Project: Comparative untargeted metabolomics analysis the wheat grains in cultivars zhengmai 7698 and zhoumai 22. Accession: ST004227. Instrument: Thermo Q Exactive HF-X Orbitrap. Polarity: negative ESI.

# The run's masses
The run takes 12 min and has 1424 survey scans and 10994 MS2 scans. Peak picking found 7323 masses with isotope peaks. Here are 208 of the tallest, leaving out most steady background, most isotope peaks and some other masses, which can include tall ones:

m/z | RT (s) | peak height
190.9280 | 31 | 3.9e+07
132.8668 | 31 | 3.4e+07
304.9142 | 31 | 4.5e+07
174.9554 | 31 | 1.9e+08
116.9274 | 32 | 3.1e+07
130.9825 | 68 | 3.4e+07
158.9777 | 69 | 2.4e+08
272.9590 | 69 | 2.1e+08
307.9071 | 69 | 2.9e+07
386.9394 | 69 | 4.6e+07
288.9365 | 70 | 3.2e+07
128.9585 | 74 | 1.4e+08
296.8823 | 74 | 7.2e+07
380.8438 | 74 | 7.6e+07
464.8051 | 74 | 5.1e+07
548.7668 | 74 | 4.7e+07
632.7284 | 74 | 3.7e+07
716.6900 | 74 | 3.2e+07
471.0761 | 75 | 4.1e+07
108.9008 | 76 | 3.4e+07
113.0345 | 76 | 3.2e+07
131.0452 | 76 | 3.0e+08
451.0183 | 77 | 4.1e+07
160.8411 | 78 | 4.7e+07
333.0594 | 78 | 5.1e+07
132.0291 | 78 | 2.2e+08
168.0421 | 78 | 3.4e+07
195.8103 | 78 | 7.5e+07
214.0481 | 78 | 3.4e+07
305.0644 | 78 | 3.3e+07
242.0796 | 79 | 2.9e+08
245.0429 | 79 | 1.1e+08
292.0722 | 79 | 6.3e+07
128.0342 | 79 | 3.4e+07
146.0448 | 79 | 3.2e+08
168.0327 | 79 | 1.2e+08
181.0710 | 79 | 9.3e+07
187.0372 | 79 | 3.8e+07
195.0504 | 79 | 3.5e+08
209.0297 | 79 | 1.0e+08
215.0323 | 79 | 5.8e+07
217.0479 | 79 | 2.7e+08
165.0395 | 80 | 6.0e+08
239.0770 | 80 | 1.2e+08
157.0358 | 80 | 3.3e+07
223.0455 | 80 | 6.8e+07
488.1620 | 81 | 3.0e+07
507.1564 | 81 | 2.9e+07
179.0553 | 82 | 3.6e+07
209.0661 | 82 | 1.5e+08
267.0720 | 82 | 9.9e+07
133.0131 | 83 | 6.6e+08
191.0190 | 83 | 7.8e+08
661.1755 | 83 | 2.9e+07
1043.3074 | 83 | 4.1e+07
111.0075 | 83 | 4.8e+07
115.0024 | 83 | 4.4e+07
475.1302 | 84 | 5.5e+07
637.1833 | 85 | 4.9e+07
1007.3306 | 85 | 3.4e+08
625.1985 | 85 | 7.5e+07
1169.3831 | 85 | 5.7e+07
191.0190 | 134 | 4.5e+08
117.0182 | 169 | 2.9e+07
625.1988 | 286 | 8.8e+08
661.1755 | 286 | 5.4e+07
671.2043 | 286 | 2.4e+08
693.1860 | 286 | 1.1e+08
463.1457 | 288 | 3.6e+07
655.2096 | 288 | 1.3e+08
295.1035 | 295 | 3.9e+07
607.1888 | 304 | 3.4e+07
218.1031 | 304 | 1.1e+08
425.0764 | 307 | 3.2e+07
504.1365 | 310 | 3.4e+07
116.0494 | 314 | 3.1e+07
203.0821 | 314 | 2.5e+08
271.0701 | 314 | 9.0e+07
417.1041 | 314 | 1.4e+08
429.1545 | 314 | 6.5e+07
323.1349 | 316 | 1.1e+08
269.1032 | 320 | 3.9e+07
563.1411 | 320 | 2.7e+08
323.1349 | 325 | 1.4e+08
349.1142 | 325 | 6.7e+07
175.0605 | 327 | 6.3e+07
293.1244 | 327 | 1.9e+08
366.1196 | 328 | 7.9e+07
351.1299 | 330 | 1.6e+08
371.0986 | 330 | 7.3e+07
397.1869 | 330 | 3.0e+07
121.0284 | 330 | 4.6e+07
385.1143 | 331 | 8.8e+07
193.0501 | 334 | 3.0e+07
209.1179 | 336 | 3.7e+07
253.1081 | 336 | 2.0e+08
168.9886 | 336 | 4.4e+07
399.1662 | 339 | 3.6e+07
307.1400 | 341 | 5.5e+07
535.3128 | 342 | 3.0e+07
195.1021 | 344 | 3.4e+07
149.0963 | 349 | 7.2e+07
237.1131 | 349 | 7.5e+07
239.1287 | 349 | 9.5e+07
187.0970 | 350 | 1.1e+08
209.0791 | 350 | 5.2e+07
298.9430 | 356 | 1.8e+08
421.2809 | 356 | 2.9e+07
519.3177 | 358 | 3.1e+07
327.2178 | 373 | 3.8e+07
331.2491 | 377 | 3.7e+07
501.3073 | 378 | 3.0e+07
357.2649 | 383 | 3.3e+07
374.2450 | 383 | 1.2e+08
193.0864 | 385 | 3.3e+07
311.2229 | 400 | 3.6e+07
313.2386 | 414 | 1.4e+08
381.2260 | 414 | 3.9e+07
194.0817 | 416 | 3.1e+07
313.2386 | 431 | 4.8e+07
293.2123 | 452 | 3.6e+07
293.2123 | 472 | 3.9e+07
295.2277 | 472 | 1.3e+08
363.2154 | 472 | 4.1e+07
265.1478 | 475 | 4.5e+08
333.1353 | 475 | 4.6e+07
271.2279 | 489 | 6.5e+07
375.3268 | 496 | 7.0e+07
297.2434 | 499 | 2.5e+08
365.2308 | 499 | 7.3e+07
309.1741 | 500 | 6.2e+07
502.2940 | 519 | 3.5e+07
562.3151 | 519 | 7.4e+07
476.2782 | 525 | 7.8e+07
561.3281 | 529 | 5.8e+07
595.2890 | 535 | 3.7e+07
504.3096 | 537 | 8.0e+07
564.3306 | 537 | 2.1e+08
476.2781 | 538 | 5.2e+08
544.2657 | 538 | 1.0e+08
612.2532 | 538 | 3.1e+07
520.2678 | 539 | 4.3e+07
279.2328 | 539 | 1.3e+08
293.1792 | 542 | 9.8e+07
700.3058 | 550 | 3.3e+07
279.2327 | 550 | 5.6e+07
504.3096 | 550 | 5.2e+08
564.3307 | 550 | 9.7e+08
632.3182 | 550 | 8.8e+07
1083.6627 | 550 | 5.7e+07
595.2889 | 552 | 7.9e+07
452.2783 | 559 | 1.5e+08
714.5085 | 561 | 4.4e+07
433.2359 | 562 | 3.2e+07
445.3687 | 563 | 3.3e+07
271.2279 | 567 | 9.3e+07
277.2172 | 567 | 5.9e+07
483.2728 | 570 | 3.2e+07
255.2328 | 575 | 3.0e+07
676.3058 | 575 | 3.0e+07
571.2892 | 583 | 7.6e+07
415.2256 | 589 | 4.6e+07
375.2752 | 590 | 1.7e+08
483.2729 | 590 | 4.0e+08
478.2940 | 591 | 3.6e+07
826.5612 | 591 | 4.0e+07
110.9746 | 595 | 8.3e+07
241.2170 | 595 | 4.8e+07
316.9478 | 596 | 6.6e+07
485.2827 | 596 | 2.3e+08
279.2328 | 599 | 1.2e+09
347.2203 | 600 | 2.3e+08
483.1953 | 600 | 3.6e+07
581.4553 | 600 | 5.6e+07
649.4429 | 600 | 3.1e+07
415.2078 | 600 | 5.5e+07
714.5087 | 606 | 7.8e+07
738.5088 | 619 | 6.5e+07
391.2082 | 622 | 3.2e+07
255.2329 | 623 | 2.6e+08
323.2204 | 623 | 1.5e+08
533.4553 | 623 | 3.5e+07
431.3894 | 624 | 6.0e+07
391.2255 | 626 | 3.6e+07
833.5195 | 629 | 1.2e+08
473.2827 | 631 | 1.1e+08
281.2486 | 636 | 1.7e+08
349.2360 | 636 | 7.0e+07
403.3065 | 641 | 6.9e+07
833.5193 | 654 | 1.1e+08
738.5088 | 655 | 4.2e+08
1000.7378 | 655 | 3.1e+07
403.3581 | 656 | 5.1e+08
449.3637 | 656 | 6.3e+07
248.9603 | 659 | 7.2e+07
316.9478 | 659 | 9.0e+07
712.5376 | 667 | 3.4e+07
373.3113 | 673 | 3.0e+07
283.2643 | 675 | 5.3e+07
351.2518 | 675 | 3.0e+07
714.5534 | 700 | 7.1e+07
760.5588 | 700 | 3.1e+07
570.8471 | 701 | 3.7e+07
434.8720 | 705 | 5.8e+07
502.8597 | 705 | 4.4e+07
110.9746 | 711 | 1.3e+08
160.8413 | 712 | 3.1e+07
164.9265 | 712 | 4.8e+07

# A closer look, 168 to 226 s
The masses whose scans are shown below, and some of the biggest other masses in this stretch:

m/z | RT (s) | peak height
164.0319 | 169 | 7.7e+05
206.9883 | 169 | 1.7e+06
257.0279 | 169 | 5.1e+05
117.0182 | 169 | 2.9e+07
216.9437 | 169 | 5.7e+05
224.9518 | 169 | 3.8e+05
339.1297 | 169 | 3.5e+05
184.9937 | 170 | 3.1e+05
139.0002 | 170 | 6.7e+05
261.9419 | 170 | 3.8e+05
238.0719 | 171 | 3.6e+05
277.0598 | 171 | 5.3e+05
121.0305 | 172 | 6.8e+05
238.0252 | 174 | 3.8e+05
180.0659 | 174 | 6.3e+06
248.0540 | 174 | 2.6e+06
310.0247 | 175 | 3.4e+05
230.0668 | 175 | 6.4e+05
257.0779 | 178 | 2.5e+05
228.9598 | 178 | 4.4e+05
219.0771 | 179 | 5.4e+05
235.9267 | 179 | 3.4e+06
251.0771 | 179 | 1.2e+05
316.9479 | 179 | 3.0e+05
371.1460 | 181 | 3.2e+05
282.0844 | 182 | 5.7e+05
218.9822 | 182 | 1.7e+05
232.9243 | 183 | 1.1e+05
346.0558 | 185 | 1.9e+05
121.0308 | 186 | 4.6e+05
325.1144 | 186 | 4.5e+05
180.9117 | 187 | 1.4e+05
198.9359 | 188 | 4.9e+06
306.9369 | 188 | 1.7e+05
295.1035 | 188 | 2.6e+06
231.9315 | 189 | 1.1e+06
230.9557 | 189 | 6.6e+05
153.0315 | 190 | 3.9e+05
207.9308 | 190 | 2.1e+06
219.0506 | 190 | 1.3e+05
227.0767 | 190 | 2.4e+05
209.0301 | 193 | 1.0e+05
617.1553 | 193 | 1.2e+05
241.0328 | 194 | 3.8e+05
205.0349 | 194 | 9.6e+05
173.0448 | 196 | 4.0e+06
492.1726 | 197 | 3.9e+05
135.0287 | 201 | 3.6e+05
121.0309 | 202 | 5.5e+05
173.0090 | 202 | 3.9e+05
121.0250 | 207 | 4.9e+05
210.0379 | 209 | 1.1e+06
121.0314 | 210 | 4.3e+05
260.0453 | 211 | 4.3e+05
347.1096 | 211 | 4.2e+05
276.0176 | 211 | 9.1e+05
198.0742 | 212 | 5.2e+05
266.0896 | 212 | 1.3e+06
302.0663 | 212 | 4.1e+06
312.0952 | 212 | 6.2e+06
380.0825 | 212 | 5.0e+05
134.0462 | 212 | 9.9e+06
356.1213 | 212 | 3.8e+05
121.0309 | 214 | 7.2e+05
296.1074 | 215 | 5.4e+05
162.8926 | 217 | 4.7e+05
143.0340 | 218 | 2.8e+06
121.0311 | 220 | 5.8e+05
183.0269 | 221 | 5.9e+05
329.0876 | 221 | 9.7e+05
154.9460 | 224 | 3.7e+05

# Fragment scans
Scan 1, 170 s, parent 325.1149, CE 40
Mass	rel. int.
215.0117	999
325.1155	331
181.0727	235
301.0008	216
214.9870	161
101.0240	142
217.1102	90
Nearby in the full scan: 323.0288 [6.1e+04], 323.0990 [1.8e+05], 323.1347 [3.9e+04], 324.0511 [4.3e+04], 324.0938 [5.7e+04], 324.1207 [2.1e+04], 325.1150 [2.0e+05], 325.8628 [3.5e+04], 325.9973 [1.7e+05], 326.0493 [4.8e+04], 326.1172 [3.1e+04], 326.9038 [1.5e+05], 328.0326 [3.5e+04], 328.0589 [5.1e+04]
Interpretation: Ion formula probably C12H21O10-. This scan alone may not settle the call. Much of the strong signal is not assigned to this ion.

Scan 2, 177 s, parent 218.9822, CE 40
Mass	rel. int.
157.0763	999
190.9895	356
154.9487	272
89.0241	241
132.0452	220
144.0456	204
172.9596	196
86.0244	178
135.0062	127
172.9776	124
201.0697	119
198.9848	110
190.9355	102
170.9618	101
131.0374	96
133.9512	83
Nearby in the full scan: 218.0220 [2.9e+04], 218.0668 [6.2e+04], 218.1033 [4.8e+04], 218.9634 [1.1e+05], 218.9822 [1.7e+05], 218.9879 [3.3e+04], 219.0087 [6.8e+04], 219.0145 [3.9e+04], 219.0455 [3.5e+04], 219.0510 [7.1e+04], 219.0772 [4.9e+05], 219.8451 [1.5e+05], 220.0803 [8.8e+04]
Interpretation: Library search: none. No confident formula. The spectrum may be mixed.

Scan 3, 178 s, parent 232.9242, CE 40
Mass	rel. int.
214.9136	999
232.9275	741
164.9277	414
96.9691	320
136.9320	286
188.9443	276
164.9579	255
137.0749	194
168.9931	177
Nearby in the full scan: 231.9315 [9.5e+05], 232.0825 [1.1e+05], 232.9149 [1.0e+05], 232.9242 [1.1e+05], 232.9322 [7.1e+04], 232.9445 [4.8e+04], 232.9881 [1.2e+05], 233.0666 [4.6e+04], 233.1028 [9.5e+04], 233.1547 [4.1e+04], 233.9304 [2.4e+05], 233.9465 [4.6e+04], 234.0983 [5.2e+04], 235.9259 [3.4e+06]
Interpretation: Reads as inorganic or metal-containing ion. (p = 0.80) The spectrum may be mixed.

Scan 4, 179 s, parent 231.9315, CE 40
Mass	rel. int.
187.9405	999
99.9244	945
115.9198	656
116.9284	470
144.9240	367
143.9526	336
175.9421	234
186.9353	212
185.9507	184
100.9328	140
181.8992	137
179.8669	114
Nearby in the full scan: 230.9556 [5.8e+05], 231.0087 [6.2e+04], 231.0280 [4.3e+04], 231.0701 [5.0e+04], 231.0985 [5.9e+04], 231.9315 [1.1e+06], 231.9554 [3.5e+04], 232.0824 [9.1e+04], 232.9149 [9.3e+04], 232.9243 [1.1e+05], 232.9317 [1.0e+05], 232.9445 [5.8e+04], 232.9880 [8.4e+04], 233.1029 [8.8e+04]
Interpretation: Reads as inorganic or metal-containing ion. (p = 0.80)

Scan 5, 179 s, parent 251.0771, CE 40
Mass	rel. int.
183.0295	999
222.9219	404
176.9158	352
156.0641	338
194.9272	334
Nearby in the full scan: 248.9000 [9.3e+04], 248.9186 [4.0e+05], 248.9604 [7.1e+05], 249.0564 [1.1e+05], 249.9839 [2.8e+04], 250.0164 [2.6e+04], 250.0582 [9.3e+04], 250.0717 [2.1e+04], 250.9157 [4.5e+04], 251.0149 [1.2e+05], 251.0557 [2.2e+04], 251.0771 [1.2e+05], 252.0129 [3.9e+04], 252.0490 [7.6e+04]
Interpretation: Ion formula probably C9H15O8-. This scan alone may not settle the call. The spectrum may be mixed.

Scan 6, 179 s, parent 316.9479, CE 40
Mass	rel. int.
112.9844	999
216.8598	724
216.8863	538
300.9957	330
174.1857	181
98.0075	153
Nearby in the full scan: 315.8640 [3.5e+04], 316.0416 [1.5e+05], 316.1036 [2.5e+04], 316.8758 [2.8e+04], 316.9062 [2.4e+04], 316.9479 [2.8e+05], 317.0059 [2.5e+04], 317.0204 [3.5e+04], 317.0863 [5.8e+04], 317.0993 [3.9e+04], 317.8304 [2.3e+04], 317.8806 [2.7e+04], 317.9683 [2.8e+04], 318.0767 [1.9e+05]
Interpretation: Reads as inorganic or metal-containing ion. (p = 0.65)

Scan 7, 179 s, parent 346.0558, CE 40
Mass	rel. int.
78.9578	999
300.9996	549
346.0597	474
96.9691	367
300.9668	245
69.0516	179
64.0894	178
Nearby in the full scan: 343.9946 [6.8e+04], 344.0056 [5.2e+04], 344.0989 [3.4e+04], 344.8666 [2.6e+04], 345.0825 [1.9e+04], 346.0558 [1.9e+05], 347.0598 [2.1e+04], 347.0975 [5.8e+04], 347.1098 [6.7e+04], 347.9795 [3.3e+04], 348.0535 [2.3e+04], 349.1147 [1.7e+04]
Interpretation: Tentatively adenosine 5'-monophosphate, Nc1ncnc2c1ncn2C1OC(COP(=O)(O)O)C(O)C1O or a related isomer (C10H14N5O7P, [M-H]-). This scan alone may not settle the call. (p = 0.61).
Peaks: 96.9691 H2O4P-; 78.9578 O3P-
Candidates for C10H14N5O7P [M-H]-, with the chance of each: adenosine 5'-monophosphate, Nc1ncnc2c1ncn2C1OC(COP(=O)(O)O)C(O)C1O, p=0.26; 2'-Deoxyguanosine 5'-monophosphate, Nc1nc(O)c2ncn(C3CC(O)C(COP(=O)(O)O)O3)c2n1, p=0.12; 3'-AMP, Nc1ncnc2c1ncn2C1OC(CO)C(OP(=O)(O)O)C1O, p=0.05; Alpha-adenosine monophosphate, Nc1ncnc2ncn(C3OC(COP(=O)(O)O)C(O)C3O)c12, p=0.04; N=c1ncn(C2OC(COP(=O)(O)O)C(O)C2O)c2nc[nH]c12, p=0.04; not listed, p=0.49

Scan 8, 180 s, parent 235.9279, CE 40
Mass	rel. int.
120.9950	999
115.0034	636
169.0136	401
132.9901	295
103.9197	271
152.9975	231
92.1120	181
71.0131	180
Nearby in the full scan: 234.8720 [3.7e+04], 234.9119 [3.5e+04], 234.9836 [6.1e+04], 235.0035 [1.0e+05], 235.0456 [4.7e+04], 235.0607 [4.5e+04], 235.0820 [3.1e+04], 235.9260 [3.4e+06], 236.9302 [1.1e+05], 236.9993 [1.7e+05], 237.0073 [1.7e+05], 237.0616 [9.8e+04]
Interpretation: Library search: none. No confident formula.

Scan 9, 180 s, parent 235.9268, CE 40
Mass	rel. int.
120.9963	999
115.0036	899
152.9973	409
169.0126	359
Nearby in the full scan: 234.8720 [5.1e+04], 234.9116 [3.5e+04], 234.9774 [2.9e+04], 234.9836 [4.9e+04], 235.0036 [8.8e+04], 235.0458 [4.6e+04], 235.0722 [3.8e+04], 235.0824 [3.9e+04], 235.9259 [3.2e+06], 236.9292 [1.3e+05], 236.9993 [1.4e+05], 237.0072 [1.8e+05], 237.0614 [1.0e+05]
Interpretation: Reads as inorganic or metal-containing ion. This scan alone may not settle the call. (p = 0.76)

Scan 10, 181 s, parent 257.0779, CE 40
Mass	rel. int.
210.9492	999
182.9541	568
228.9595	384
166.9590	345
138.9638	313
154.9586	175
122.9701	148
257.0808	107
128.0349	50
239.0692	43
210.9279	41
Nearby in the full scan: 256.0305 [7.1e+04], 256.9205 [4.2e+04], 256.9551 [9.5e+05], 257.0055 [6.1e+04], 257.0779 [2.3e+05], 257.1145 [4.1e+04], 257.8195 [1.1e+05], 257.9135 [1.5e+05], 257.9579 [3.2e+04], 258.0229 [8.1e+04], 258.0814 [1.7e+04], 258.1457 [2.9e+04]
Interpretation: Reads as inorganic or metal-containing ion. (p = 0.80) The spectrum may be mixed.

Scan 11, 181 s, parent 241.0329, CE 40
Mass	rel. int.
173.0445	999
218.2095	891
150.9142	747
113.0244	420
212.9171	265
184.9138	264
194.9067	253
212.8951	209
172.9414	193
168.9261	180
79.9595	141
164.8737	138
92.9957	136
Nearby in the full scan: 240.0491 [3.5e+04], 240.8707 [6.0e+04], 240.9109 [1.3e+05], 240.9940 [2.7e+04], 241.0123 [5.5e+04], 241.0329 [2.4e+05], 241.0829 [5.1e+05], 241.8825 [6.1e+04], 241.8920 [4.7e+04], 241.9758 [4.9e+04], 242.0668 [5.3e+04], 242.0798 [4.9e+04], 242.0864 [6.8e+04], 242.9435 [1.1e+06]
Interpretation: Reads as inorganic or metal-containing ion. (p = 0.80) The spectrum may be mixed.

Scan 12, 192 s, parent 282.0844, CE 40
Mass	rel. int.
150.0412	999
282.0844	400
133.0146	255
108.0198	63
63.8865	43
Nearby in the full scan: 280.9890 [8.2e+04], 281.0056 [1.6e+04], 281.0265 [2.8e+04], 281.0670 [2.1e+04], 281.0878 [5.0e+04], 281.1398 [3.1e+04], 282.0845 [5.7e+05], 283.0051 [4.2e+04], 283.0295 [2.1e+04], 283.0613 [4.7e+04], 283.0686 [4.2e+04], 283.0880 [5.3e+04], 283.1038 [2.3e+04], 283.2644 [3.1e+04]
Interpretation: Likely Guanosine, Nc1nc2c(ncn2C2OC(CO)C(O)C2O)c(=O)[nH]1 (C10H13N5O5, [M-H]-). (p = 0.82). Likely class: Purine nucleosides.
Peaks: 282.0844 precursor; 150.0412 C5H4N5O- (piece *n1cnc2c(=O)[nH]c(N)nc21); 108.0198 C4H2N3O- (C6H10N2O4 lost)
Candidates for C10H13N5O5 [M-H]-, with the chance of each: Guanosine, Nc1nc2c(ncn2C2OC(CO)C(O)C2O)c(=O)[nH]1, p=0.82; not listed, p=0.18

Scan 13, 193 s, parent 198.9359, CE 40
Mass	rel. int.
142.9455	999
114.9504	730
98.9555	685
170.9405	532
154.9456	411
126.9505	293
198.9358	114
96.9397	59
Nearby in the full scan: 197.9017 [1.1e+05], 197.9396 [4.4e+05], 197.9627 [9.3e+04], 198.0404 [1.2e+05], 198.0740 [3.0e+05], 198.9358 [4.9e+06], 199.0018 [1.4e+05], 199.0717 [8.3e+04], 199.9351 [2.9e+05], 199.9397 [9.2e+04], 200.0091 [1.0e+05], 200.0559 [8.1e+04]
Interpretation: Reads as inorganic or metal-containing ion. (p = 0.80)

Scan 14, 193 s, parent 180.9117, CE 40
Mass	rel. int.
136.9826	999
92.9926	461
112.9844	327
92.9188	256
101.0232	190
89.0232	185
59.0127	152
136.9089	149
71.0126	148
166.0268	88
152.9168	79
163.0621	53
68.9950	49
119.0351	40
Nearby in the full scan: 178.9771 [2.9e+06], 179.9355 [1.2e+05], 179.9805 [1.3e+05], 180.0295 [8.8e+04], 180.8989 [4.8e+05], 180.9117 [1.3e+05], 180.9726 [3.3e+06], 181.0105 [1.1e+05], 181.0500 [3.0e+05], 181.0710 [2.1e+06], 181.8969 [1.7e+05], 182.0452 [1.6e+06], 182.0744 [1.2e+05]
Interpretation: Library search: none. No confident formula. The spectrum may be mixed.

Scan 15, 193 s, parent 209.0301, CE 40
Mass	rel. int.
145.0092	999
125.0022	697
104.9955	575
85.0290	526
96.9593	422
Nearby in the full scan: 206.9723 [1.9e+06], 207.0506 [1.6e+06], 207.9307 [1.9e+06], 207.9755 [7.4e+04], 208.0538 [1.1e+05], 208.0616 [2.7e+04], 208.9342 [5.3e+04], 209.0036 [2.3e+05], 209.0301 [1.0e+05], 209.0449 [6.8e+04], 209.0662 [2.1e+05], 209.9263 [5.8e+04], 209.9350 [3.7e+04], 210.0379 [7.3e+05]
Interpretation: Ion formula probably C6H9O8-. Another ion of the same compound would help confirm this. Much of the strong signal is not assigned to this ion. The spectrum may be mixed.

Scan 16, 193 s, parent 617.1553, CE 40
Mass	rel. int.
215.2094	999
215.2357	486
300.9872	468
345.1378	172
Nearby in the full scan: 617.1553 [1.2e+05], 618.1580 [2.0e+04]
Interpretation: Ion formula probably C26H35O13P2-. This scan alone may not settle the call. Much of the strong signal is not assigned to this ion.

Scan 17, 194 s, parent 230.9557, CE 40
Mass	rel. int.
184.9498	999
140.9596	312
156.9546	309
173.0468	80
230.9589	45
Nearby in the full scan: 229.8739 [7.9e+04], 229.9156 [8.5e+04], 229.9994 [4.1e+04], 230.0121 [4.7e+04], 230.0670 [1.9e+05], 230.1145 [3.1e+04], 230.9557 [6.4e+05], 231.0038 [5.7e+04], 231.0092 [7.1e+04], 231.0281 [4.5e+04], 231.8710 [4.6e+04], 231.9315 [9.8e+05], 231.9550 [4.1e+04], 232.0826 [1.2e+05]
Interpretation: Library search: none. No confident formula. Precursor loses CH2O2 to 184.9498, C2H2O3 to 156.9546.

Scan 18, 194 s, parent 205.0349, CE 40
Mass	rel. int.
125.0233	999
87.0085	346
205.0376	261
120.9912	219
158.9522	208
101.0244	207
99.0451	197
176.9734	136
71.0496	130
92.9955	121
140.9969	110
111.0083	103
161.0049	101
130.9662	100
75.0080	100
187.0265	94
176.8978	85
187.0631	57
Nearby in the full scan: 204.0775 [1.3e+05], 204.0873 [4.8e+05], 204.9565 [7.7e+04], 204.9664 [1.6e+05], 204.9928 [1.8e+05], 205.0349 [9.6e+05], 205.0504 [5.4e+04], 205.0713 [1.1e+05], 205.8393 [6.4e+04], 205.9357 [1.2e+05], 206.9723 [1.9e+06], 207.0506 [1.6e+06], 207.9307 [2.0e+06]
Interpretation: Ion formula probably C7H9O7-. (p = 0.82). Likely class: Carboxylic acids and derivatives.
Peaks: 125.0233 C6H5O3- (CH4O4 lost); 111.0083 C5H3O3- (C2H6O4 lost); 101.0244 C4H5O3- (C3H4O4 lost); 99.0451 C5H7O2- (C2H2O5 lost); 87.0085 C3H3O3- (C4H6O4 lost); 75.0080 C2H3O3- (C5H6O4 lost); 71.0496 C4H7O- (C3H2O6 lost)

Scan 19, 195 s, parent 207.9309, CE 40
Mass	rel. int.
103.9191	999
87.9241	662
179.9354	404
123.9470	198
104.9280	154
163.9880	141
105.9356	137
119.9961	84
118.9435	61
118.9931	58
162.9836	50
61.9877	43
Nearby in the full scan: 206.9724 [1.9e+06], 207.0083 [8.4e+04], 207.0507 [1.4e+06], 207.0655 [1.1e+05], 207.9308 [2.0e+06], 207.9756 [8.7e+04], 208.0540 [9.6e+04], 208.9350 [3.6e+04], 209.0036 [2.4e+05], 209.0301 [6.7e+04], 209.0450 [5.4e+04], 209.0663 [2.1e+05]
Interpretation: Reads as inorganic or metal-containing ion. (p = 0.80)

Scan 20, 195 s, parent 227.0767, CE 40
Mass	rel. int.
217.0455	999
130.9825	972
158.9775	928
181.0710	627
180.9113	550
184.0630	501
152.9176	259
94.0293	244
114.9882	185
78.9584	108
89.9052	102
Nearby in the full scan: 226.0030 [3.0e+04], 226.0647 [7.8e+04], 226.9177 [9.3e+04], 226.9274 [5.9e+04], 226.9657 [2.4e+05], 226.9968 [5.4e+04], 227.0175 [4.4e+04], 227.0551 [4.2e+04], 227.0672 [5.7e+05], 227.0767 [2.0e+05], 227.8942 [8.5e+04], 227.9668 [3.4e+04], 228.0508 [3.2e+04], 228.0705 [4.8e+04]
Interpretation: Ion formula C7H15O8-; adduct and structure open. Another ion of the same compound would help confirm this. Much of the strong signal is not assigned to this ion. The spectrum may be mixed.

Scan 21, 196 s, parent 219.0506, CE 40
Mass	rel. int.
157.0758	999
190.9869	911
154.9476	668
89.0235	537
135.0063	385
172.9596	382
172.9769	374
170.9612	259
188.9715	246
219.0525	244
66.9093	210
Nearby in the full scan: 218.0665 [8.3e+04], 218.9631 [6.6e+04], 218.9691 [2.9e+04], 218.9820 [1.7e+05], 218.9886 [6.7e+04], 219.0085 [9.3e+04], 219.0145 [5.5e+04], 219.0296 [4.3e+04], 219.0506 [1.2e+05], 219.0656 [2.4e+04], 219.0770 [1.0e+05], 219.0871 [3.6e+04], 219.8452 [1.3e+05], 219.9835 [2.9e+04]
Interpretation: Ion formula probably C8H11O7-. Another ion of the same compound would help confirm this. Much of the strong signal is not assigned to this ion. The spectrum may be mixed.

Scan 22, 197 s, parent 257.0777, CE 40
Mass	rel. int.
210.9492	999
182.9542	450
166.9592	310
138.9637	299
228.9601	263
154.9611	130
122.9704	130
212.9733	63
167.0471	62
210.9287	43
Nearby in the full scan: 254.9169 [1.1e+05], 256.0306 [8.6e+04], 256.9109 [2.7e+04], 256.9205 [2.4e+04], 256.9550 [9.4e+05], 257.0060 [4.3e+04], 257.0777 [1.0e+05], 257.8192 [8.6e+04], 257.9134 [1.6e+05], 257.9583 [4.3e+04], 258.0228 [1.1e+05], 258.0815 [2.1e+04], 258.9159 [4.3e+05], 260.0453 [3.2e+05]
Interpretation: Reads as inorganic or metal-containing ion. (p = 0.80) The spectrum may be mixed.

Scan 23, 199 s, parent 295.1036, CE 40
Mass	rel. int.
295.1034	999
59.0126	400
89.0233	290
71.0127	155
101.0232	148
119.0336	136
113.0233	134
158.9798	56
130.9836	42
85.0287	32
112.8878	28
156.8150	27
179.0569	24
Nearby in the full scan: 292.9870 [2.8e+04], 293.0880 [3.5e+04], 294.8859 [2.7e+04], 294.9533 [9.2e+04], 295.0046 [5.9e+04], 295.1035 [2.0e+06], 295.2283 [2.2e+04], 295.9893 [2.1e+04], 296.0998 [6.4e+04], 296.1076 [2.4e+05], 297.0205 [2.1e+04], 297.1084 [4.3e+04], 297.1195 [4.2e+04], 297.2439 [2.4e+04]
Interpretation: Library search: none. No confident formula.

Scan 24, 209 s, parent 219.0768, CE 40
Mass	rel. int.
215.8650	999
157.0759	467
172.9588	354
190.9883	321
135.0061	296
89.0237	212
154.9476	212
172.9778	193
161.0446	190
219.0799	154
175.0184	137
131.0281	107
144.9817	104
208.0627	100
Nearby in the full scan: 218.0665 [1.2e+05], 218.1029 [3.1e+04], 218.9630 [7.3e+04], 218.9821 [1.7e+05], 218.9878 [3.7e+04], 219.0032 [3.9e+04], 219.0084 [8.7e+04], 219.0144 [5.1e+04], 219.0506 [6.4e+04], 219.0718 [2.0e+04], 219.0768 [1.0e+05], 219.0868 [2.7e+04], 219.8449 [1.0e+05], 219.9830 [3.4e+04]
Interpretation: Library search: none. No confident formula. The spectrum may be mixed.

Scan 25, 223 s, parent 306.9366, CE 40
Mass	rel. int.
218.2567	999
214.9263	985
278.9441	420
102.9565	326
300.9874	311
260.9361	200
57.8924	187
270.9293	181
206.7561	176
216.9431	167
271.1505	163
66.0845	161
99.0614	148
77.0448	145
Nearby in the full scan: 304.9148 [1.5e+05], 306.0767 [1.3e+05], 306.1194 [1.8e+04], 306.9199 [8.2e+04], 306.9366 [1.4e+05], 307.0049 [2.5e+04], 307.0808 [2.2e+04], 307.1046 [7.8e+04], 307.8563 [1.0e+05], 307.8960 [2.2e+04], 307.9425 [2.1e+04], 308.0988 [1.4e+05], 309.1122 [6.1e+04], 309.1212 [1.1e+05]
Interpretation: Reads as inorganic or metal-containing ion. This scan alone may not settle the call. (p = 0.78) The spectrum may be mixed.

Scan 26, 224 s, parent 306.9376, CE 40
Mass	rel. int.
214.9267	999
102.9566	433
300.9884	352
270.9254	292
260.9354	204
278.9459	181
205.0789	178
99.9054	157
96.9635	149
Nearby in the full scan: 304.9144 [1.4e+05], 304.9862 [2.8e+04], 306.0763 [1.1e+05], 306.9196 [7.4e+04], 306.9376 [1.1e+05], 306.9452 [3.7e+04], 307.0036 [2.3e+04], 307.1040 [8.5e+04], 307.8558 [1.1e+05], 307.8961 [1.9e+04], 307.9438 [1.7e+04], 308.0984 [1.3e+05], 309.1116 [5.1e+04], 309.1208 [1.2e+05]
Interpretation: Reads as inorganic or metal-containing ion. (p = 0.80) The spectrum may be mixed.

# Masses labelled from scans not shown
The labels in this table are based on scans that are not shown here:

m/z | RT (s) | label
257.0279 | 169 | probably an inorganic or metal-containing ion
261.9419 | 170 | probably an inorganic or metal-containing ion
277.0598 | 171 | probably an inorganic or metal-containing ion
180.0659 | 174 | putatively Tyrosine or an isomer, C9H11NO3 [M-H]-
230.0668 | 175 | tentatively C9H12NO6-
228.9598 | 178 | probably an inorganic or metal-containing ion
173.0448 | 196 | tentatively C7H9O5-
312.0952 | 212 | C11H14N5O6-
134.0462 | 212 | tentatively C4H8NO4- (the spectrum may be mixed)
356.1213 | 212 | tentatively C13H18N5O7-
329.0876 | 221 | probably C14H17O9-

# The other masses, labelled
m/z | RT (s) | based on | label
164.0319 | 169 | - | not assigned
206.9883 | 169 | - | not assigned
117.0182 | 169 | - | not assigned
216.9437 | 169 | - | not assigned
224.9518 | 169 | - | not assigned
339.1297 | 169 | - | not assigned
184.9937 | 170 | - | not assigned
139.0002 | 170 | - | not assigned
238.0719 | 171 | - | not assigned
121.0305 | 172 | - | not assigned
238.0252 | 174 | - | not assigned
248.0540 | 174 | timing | probably [M-H+HCOONa]- of the molecule that gives 180.0659 (putatively Tyrosine or an isomer)
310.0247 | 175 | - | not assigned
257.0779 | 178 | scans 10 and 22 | probably an inorganic or metal-containing ion
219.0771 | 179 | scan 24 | not assigned
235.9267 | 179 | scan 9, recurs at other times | probably an inorganic or metal-containing ion (perhaps background, or a peak's tail)
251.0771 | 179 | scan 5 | tentatively C9H15O8- (the spectrum may be mixed)
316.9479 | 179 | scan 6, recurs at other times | probably an inorganic or metal-containing ion (perhaps background, or a peak's tail)
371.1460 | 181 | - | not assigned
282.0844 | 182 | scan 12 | likely Guanosine, C10H13N5O5 [M-H]-
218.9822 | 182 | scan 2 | not assigned
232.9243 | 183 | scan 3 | probably an inorganic or metal-containing ion
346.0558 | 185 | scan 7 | tentatively adenosine 5'-monophosphate or an isomer, C10H14N5O7P [M-H]-
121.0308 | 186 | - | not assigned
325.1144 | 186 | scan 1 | tentatively C12H21O10- (the spectrum may be mixed)
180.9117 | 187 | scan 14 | not assigned
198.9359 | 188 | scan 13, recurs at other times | probably an inorganic or metal-containing ion (perhaps background, or a peak's tail)
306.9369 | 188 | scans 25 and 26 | probably an inorganic or metal-containing ion
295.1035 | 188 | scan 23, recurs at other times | not assigned (perhaps background, or a peak's tail)
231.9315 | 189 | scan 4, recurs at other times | probably an inorganic or metal-containing ion (perhaps background, or a peak's tail)
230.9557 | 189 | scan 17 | not assigned
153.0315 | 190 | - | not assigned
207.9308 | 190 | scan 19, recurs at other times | probably an inorganic or metal-containing ion (perhaps background, or a peak's tail)
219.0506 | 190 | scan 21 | tentatively C8H11O7- (the spectrum may be mixed)
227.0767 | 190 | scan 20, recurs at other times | probably C7H15O8- (the spectrum may be mixed) (perhaps background, or a peak's tail)
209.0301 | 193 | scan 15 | tentatively C6H9O8- (the spectrum may be mixed)
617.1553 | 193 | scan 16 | tentatively C26H35O13P2- (the spectrum may be mixed)
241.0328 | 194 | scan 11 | probably an inorganic or metal-containing ion
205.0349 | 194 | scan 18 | tentatively C7H9O7-
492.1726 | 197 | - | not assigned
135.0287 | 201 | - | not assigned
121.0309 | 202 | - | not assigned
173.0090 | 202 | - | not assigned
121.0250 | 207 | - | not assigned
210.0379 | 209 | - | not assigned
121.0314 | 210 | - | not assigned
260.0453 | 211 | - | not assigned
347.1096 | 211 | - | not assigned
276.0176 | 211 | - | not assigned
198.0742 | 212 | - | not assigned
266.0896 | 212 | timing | probably [M-H]- of the molecule that gives 312.0952 (C10H13N5O4)
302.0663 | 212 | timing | probably [M+Cl]- of the molecule that gives 312.0952 (C10H13N5O4)
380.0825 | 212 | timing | probably [M+HCOO+HCOONa]- of the molecule that gives 312.0952 (C10H13N5O4)
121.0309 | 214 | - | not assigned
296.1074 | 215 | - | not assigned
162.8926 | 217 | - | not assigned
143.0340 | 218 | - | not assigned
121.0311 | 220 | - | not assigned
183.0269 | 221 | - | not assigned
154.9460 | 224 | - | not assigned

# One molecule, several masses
- At 174 s, 2 masses probably come from one molecule, putatively Tyrosine or an isomer (C9H11NO3): 180.0659 [M-H]- and 248.0540 [M-H+HCOONa]-.
- At 212 s, 4 masses probably come from one molecule, C10H13N5O4: 312.0952 [M+HCOO]-, 266.0896 [M-H]-, 302.0663 [M+Cl]- and 380.0825 [M+HCOO+HCOONa]-.